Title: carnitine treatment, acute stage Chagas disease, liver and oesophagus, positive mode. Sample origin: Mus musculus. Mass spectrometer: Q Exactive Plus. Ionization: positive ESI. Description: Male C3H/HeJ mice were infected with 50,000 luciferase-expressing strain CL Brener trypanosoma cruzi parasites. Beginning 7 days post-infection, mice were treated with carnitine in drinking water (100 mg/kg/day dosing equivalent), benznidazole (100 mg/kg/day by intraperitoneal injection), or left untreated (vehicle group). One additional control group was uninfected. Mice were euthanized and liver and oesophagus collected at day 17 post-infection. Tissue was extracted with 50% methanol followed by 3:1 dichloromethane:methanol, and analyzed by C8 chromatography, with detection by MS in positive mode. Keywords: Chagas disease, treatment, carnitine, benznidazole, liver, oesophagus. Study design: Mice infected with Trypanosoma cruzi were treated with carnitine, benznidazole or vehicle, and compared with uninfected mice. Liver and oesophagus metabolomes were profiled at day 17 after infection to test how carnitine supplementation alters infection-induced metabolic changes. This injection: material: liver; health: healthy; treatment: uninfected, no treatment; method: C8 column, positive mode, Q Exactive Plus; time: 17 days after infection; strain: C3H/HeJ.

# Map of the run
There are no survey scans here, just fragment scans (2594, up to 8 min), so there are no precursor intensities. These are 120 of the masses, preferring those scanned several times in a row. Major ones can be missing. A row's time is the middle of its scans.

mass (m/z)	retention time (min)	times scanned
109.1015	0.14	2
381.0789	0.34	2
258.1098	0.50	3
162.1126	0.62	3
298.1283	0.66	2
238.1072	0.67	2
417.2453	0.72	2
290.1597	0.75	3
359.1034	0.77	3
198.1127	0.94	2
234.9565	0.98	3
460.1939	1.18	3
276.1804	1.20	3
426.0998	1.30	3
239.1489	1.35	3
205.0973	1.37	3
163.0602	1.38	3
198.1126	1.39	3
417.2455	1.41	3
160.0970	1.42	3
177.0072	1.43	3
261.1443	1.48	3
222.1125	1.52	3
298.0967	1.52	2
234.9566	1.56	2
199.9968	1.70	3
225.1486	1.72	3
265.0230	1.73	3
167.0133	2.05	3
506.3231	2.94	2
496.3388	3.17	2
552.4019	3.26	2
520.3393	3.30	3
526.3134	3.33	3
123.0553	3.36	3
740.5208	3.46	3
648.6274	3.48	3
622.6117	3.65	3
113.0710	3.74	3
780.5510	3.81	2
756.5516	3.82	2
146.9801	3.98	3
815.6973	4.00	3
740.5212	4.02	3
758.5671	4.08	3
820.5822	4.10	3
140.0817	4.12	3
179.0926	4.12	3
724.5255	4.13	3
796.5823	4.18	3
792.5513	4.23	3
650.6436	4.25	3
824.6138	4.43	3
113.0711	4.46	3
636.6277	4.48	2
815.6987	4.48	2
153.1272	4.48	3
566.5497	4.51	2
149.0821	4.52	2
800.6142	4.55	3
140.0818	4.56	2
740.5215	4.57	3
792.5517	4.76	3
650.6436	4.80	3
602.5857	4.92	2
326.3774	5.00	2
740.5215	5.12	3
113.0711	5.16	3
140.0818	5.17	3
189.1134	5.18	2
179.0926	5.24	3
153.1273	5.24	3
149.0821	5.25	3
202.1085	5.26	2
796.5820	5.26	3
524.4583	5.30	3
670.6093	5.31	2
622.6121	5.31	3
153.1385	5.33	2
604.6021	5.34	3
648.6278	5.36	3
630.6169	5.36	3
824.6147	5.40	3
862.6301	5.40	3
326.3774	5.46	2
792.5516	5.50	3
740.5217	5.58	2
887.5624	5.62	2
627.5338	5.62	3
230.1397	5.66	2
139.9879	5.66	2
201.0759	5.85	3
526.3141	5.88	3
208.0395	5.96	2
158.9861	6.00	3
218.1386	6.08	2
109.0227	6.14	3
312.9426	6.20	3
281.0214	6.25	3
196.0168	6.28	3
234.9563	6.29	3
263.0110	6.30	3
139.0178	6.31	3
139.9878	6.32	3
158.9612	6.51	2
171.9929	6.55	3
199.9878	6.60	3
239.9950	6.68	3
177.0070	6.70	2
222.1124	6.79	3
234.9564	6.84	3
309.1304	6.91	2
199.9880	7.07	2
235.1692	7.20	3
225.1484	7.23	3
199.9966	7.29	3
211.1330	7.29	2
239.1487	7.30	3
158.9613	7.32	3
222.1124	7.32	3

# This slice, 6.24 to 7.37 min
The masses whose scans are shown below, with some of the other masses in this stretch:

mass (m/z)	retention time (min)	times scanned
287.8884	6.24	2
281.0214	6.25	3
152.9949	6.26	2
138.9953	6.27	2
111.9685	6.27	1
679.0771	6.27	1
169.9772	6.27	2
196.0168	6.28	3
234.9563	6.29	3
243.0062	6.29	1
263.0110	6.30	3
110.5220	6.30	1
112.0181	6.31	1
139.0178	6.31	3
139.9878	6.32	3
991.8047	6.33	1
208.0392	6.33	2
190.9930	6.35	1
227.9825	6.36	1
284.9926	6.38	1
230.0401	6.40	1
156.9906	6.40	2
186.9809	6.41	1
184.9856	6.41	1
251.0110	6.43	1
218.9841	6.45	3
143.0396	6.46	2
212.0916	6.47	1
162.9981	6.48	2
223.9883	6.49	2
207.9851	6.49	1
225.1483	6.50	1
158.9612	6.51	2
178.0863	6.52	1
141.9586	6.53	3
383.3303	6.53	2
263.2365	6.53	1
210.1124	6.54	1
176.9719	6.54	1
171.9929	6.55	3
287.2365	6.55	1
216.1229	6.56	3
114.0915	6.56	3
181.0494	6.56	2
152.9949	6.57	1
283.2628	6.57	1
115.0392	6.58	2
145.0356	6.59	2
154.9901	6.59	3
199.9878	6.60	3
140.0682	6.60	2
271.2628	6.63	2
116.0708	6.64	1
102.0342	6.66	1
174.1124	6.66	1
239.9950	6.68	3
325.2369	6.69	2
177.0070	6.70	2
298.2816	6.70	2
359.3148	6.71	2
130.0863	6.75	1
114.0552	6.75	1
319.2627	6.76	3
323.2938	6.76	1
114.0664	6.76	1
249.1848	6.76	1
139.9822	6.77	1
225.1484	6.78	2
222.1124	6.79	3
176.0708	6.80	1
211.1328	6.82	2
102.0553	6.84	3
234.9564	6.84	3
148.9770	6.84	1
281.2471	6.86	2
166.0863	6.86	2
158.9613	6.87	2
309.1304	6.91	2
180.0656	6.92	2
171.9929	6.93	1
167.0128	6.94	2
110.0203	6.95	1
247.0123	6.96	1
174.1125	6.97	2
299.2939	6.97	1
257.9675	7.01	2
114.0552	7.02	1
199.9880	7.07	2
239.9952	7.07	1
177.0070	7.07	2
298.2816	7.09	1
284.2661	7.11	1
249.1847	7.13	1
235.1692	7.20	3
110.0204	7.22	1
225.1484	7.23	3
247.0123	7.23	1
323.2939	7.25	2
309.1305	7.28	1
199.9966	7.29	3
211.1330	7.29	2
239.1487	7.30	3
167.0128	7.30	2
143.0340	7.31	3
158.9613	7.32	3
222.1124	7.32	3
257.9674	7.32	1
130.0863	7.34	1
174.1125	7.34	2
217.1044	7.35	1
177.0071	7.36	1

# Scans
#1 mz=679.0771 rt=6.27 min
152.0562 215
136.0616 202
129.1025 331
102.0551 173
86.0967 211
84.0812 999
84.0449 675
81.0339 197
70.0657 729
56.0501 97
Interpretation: Low-mass fragments fit 129.1025 C6H13N2O+, 86.0967 C5H12N+, 84.0812 C5H10N+, 84.0449 C4H6NO+, 70.0657 C4H8N+. Possible markers: 86.0967 (leucine or isoleucine immonium), 84.0812 (lysine or pipecolate immonium), 84.0449 (glutamate or glutamine fragment). No formula scored well. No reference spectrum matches.

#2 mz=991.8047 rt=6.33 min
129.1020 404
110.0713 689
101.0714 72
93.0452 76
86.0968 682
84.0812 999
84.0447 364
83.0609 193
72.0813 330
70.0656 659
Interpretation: Low-mass fragments fit 110.0713 C5H8N3+, 86.0968 C5H12N+, 84.0812 C5H10N+, 84.0447 C4H6NO+, 70.0656 C4H8N+. Possible markers: 110.0713 (histidine immonium), 86.0968 (leucine or isoleucine immonium), 84.0812 (lysine or pipecolate immonium). No formula scored well. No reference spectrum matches.

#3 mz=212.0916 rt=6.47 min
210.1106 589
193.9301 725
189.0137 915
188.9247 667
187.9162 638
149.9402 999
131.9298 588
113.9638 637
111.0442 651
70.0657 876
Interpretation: Tentative composition C10H14NO4+. A better scan would help confirm this.

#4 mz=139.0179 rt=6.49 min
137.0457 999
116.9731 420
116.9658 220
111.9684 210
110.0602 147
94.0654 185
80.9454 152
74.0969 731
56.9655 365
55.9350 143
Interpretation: Likely inorganic or metal-containing ion. A better scan would help confirm this.

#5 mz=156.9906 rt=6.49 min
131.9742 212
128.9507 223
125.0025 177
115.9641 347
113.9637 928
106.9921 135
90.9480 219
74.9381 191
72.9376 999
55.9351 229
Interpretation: Likely inorganic or metal-containing ion.

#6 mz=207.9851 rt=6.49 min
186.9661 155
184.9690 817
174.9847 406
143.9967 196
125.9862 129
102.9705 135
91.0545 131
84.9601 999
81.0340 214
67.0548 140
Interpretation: Probably not a sample metabolite as such: calcium adduct ion, CaC6H6N3OS+.

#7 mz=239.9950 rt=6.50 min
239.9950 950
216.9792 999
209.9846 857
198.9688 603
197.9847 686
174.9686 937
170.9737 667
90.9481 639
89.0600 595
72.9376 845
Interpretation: Likely inorganic or metal-containing ion.

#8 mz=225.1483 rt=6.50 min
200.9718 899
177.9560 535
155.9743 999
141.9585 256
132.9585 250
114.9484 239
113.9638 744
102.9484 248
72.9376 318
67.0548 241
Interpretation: Tentative composition C13H21O3+. A better scan would help confirm this. Much of the strong signal is not assigned to this ion.

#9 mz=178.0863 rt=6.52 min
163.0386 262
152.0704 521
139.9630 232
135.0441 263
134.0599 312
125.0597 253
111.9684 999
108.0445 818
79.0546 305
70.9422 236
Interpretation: Tentative composition C10H12NO2+. A better scan would help confirm this.

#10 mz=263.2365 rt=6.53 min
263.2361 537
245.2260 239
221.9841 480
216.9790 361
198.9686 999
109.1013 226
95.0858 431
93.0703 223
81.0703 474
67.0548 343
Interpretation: Precursor loses H2O to 245.2260. Assigned ions: 245.2260 C18H29+, 95.0858 C7H11+, 81.0703 C6H9+, 67.0548 C5H7+. Composition C18H31O+; not identified further.

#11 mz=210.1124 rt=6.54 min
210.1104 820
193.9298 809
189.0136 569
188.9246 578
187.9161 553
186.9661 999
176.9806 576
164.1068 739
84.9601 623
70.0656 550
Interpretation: Precursor loses CH2O2 to 164.1068. Low-mass fragments fit 70.0656 C4H8N+. Possible markers: 70.0656 (proline immonium). No formula scored well. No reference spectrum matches.

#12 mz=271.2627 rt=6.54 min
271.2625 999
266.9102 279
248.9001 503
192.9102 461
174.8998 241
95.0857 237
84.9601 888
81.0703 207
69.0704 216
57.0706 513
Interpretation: Peaks explained: 95.0857 C7H11+, 81.0703 C6H9+, 69.0704 C5H9+, 57.0706 C4H9+. Ion C17H35O2+, likely [M+H]+ of C17H34O2; structure open.

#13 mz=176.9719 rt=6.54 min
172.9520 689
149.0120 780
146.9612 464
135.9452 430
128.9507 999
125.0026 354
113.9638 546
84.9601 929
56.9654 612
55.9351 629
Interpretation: Likely inorganic or metal-containing ion.

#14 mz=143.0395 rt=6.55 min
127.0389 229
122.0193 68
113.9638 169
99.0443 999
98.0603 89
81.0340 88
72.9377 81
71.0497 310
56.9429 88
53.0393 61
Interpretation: Likely inorganic or metal-containing ion. A better scan would help confirm this.

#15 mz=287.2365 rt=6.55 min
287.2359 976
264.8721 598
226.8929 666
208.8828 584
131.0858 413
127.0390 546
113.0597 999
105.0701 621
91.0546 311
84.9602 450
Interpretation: Composition C20H31O+; not identified further. A better scan would help confirm this.

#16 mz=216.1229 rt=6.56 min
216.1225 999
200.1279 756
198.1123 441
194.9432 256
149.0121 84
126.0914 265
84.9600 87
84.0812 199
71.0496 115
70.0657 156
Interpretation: Precursor loses H2O to 198.1123, C5H8O4 to 84.0812, C6H10O4 to 70.0657. Assigned ions: 198.1123 C10H16NO3+, 126.0914 C7H12NO+. Tentative composition C10H18NO4+.

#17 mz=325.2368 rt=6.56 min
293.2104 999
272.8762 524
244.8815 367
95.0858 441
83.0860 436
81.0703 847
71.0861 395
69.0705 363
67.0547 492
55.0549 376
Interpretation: Peaks explained: 293.2104 C18H29O3+, 81.0703 C6H9+. Composition C19H33O4+; not identified further.

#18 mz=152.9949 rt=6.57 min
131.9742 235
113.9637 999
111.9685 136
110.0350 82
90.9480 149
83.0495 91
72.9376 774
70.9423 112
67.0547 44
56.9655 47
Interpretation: Likely inorganic or metal-containing ion.

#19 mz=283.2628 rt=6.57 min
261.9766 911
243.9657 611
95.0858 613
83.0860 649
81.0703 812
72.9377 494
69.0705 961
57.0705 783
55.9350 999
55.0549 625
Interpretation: Fragments: 95.0858 C7H11+, 83.0860 C6H11+, 81.0703 C6H9+, 69.0705 C5H9+, 57.0705 C4H9+, 55.0549 C4H7+. Composition C18H35O2+; not identified further.

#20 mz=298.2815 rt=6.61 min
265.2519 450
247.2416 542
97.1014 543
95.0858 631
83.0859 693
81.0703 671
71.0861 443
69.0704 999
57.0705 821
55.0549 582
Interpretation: Tentative composition C19H37O2+. The selected precursor is its M+1 isotope peak.

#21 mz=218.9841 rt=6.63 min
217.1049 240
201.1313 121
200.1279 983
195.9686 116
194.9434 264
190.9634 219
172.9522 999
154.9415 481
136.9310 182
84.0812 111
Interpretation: Likely inorganic or metal-containing ion. A better scan would help confirm this.

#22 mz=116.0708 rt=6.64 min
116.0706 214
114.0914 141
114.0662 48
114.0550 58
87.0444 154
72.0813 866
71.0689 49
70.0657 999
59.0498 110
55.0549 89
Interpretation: Precursor loses CO2 to 72.0813, CH2O2 to 70.0657. Peaks explained: 87.0444 C4H7O2+, 72.0813 C4H10N+, 70.0657 C4H8N+. [M+H]+ of C5H9NO2; best candidate, uncertain: Proline, O=C(O)C1CCCN1.
Candidates for C5H9NO2 [M+H]+, with the chance of each:
0.68 Proline, O=C(O)C1CCCN1
0.04 2-imino-3-methylbutanoic acid, CC(C)C(=N)C(=O)O
0.03 2-(prop-1-enylamino)acetic acid, CC=CNCC(=O)O
0.25 not listed

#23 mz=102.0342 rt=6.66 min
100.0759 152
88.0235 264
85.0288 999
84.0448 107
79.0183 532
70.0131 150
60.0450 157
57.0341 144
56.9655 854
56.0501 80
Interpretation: No formula scored well. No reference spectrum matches.

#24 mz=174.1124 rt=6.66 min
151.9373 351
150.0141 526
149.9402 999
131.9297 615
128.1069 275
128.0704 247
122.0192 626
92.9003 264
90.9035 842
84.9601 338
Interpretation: Precursor loses CH2O2 to 128.1069, C2H6O to 128.0704. Tentative composition C8H16NO3+. The call may need more than this one scan. Much of the strong signal is not assigned to this ion.

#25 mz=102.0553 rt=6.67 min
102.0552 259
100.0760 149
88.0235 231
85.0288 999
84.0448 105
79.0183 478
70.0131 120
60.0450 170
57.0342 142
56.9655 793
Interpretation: Precursor loses NH3 to 85.0288, H2O to 84.0448, C2H2O to 60.0450, CH3NO to 57.0342. Assigned product ions: 85.0288 C4H5O2+, 84.0448 C4H6NO+, 60.0450 C2H6NO+, 57.0342 C3H5O+. Tentative composition C4H8NO2+. Much of the strong signal is not assigned to this ion.

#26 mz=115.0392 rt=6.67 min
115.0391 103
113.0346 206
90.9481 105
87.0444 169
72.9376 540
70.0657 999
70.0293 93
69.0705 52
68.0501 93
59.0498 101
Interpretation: Precursor loses CO to 87.0444. Low-mass fragments fit 87.0444 C4H7O2+, 70.0293 C3H4NO+, 59.0498 C3H7O+. No formula scored well. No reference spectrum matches.

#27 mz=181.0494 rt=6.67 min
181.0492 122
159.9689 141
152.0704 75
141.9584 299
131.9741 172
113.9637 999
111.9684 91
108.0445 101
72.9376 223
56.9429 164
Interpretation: Tentative composition C9H9O4+. The call may need more than this one scan. Much of the strong signal is not assigned to this ion.

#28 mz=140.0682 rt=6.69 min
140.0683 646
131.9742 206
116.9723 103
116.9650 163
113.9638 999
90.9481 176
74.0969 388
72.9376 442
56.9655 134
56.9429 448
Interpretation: Likely inorganic or metal-containing ion. A better scan would help confirm this.

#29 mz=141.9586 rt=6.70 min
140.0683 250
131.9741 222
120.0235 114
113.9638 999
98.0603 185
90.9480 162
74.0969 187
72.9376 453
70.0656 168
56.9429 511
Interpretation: Probably not a sample metabolite as such: iron adduct ion, FeC3H4NO2+.

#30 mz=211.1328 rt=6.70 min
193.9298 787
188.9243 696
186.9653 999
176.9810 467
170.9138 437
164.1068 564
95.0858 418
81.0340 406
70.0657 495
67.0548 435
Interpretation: Low-mass fragments fit 95.0858 C7H11+, 81.0340 C5H5O+, 67.0548 C5H7+. No formula scored well. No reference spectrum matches.

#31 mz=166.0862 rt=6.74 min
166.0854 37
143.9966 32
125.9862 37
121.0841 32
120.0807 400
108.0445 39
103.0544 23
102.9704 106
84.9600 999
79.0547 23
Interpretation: Precursor loses CH2O2 to 120.0807. Composition C9H12NO2+; not identified further. Much of the strong signal is not assigned to this ion.

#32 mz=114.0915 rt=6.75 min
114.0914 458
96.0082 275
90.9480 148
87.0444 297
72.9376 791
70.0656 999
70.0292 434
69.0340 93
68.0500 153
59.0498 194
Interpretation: Precursor loses C2H6O to 68.0500. Assigned product ions: 70.0656 C4H8N+, 70.0292 C3H4NO+, 59.0498 C3H7O+. Ion C6H12NO+, likely [M+H]+ of C6H11NO; structure open.
Candidates, with the chance of each:
0.07 Aminocaproic acid, NCCCCCC(=O)O as [M+H-H2O]+
0.04 2,4,5-trimethyl-2,5-dihydro-1,3-oxazole, CC1=NC(C)OC1C as [M+H]+
0.03 2-[[(1E)-buta-1,3-dienyl]amino]ethanol, C=CC=CNCCO as [M+H]+
0.86 not listed

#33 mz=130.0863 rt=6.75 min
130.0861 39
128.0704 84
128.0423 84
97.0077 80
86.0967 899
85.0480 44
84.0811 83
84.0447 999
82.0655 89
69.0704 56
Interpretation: Peaks explained: 86.0967 C5H12N+, 84.0447 C4H6NO+, 82.0655 C5H8N+. Composition C6H12NO2+; not identified further.

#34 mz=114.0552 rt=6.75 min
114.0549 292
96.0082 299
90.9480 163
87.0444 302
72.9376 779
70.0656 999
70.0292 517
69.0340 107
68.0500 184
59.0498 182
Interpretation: Precursor loses HCN to 87.0444, CO2 to 70.0656, CH3NO to 69.0340, CH2O2 to 68.0500. Peaks explained: 87.0444 C4H7O2+, 70.0656 C4H8N+, 70.0292 C3H4NO+. Ion C5H8NO2+, likely [M+H]+ of C5H7NO2; structure open.

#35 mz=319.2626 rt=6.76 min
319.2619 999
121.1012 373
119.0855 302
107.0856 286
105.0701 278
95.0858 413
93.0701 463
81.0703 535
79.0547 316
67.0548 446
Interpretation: A weak lead: FA 20:3;O methyl ester, C21H36O3, [M+H-H2O]+.

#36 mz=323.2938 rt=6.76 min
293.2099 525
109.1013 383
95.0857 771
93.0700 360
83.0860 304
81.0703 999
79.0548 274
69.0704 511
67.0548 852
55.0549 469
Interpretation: Assigned product ions: 109.1013 C8H13+, 95.0857 C7H11+, 81.0703 C6H9+, 69.0704 C5H9+, 67.0548 C5H7+, 55.0549 C4H7+. Tentative composition C21H39O2+.

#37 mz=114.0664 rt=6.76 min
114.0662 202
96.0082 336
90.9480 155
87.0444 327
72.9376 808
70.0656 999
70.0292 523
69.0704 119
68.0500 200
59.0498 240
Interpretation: Assigned ions: 70.0292 C3H4NO+, 59.0498 C3H7O+. Tentative composition C4H8N3O+.

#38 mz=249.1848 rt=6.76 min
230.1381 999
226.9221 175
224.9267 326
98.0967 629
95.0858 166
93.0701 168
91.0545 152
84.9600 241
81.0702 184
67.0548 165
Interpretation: Low-mass fragments fit 98.0967 C6H12N+, 95.0858 C7H11+, 93.0701 C7H9+, 81.0702 C6H9+, 67.0548 C5H7+. No formula scored well. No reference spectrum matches.

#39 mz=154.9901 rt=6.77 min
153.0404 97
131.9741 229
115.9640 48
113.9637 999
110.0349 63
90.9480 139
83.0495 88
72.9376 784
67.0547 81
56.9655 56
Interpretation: Likely inorganic or metal-containing ion.

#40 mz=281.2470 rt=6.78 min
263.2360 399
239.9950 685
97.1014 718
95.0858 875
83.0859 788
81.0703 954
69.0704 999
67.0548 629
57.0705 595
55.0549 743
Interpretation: Fragments: 97.1014 C7H13+, 95.0858 C7H11+, 83.0859 C6H11+, 81.0703 C6H9+, 69.0704 C5H9+, 55.0549 C4H7+. Level 3: C18H32O2 | [M+H]+ | FA 18:2 or isomer. The chain is known only by its carbons and double bonds.

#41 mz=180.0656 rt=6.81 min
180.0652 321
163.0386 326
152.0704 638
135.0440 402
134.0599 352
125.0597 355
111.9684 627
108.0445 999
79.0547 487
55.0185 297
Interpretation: Composition C9H10NO3+; not identified further.

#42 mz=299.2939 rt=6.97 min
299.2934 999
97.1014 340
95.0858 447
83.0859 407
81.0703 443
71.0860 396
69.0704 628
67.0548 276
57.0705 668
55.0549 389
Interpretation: Fragment formulas: 95.0858 C7H11+, 81.0703 C6H9+, 69.0704 C5H9+, 57.0705 C4H9+. Ion C19H39O2+, likely [M+H]+ of C19H38O2; structure open. Likely class: Fatty Acyls.

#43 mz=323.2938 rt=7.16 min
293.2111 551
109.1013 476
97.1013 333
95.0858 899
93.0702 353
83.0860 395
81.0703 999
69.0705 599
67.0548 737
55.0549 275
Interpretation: Assigned product ions: 95.0858 C7H11+, 81.0703 C6H9+, 67.0548 C5H7+. Composition C21H39O2+; not identified further.

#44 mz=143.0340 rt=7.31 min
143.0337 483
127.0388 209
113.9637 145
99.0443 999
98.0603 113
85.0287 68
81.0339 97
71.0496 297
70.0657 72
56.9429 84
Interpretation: Fragments: 99.0443 C5H7O2+, 81.0339 C5H5O+, 71.0496 C4H7O+. Composition C6H7O4+; not identified further.

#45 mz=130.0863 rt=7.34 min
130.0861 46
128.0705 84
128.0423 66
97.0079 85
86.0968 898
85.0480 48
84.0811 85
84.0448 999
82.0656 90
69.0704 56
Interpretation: Composition C6H12NO2+; not identified further.

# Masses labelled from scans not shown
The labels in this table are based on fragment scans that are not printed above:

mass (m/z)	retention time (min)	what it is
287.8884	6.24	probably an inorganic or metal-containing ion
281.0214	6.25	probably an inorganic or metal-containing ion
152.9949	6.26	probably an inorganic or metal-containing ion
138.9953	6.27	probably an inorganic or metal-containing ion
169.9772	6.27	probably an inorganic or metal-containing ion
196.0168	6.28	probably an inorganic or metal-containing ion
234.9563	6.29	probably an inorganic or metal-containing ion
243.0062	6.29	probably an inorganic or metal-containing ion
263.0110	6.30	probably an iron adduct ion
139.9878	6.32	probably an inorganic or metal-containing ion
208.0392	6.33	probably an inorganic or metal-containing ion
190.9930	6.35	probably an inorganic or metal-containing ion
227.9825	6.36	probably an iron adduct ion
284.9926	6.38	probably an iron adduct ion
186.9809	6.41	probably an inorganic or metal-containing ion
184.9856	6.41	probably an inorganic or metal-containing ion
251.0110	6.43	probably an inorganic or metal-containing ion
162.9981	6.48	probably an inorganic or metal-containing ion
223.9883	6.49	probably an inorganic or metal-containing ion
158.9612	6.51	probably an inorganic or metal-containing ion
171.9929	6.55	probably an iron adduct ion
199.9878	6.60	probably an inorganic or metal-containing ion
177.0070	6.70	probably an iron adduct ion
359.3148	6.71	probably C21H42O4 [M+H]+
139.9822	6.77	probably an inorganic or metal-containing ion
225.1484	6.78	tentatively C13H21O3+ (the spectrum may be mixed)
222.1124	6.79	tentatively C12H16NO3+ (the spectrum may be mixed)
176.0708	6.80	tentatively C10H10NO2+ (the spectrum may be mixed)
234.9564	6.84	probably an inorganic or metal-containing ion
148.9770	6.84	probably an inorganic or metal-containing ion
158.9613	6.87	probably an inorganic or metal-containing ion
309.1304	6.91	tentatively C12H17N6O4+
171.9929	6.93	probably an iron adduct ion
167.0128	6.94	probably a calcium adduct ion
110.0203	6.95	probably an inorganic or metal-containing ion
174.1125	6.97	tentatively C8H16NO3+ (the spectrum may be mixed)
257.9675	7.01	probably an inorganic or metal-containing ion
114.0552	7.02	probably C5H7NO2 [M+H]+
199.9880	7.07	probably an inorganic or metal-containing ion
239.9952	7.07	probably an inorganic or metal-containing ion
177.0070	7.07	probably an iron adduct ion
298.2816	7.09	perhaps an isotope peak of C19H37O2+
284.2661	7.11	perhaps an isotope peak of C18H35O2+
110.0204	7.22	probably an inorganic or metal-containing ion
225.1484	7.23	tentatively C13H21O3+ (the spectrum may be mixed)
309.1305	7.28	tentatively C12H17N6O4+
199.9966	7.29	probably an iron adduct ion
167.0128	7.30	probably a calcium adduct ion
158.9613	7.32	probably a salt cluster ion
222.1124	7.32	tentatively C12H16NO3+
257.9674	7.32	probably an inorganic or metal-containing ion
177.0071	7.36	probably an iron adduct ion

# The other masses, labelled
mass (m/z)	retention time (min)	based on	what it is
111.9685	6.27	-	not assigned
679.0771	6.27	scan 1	not assigned
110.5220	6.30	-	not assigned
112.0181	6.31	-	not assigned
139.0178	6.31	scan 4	probably an inorganic or metal-containing ion
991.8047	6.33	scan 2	not assigned
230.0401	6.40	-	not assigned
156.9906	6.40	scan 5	probably an inorganic or metal-containing ion
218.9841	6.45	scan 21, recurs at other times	probably an inorganic or metal-containing ion (perhaps background, or a peak's tail)
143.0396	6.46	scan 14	probably an inorganic or metal-containing ion
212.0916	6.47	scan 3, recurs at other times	tentatively C10H14NO4+ (perhaps background, or a peak's tail)
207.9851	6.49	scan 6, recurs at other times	probably a calcium adduct ion (perhaps background, or a peak's tail)
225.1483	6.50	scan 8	tentatively C13H21O3+ (the spectrum may be mixed)
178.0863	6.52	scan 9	tentatively C10H12NO2+
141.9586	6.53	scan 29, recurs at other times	probably an iron adduct ion (perhaps background, or a peak's tail)
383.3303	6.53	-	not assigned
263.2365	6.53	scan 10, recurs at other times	C18H31O+ (perhaps background, or a peak's tail)
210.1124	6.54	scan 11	not assigned
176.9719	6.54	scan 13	probably an inorganic or metal-containing ion
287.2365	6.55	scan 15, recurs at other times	probably C20H31O+ (perhaps background, or a peak's tail)
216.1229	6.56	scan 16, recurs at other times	tentatively C10H18NO4+ (perhaps background, or a peak's tail)
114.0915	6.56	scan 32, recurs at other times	probably C6H11NO [M+H]+ (perhaps background, or a peak's tail)
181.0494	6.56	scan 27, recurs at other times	tentatively C9H9O4+ (the spectrum may be mixed) (perhaps background, or a peak's tail)
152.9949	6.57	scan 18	probably an inorganic or metal-containing ion
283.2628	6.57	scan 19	C18H35O2+
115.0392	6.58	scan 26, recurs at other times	not assigned (perhaps background, or a peak's tail)
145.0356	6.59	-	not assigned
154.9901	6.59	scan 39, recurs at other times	probably an inorganic or metal-containing ion (perhaps background, or a peak's tail)
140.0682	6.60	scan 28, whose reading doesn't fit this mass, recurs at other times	not assigned (perhaps background, or a peak's tail)
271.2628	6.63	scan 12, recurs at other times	probably C17H34O2 [M+H]+ (perhaps background, or a peak's tail)
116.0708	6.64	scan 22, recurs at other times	tentatively Proline, C5H9NO2 [M+H]+ (perhaps background, or a peak's tail)
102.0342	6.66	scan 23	not assigned
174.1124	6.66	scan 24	tentatively C8H16NO3+ (the spectrum may be mixed)
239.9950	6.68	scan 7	probably an inorganic or metal-containing ion
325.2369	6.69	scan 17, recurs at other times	C19H33O4+ (perhaps background, or a peak's tail)
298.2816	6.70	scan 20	perhaps an isotope peak of C19H37O2+
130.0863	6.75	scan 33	C6H12NO2+
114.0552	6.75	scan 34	probably C5H7NO2 [M+H]+
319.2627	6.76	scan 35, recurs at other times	tentatively FA 20:3;O methyl ester, C21H36O3 [M+H-H2O]+ (perhaps background, or a peak's tail)
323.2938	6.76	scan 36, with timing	probably [M+H-2H2O]+ of the molecule that gives 359.3148 (C21H42O4)
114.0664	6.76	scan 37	tentatively C4H8N3O+
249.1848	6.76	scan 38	not assigned
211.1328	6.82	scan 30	not assigned
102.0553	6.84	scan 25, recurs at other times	tentatively C4H8NO2+ (the spectrum may be mixed) (perhaps background, or a peak's tail)
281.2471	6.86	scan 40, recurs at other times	tentatively FA 18:2 or an isomer, C18H32O2 [M+H]+ (perhaps background, or a peak's tail)
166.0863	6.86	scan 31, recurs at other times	probably C9H12NO2+ (the spectrum may be mixed) (perhaps background, or a peak's tail)
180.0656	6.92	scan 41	C9H10NO3+
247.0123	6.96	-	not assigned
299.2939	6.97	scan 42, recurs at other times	probably C19H38O2 [M+H]+ (perhaps background, or a peak's tail)
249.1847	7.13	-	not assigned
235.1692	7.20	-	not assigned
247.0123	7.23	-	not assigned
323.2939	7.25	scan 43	C21H39O2+
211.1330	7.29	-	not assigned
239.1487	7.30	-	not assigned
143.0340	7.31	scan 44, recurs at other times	C6H7O4+ (perhaps background, or a peak's tail)
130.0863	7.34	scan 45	C6H12NO2+
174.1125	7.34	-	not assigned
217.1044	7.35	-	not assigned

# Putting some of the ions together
- At 6.71 min, 2 masses probably come from one molecule, C21H42O4: 359.3148 [M+H]+ and 323.2938 [M+H-2H2O]+.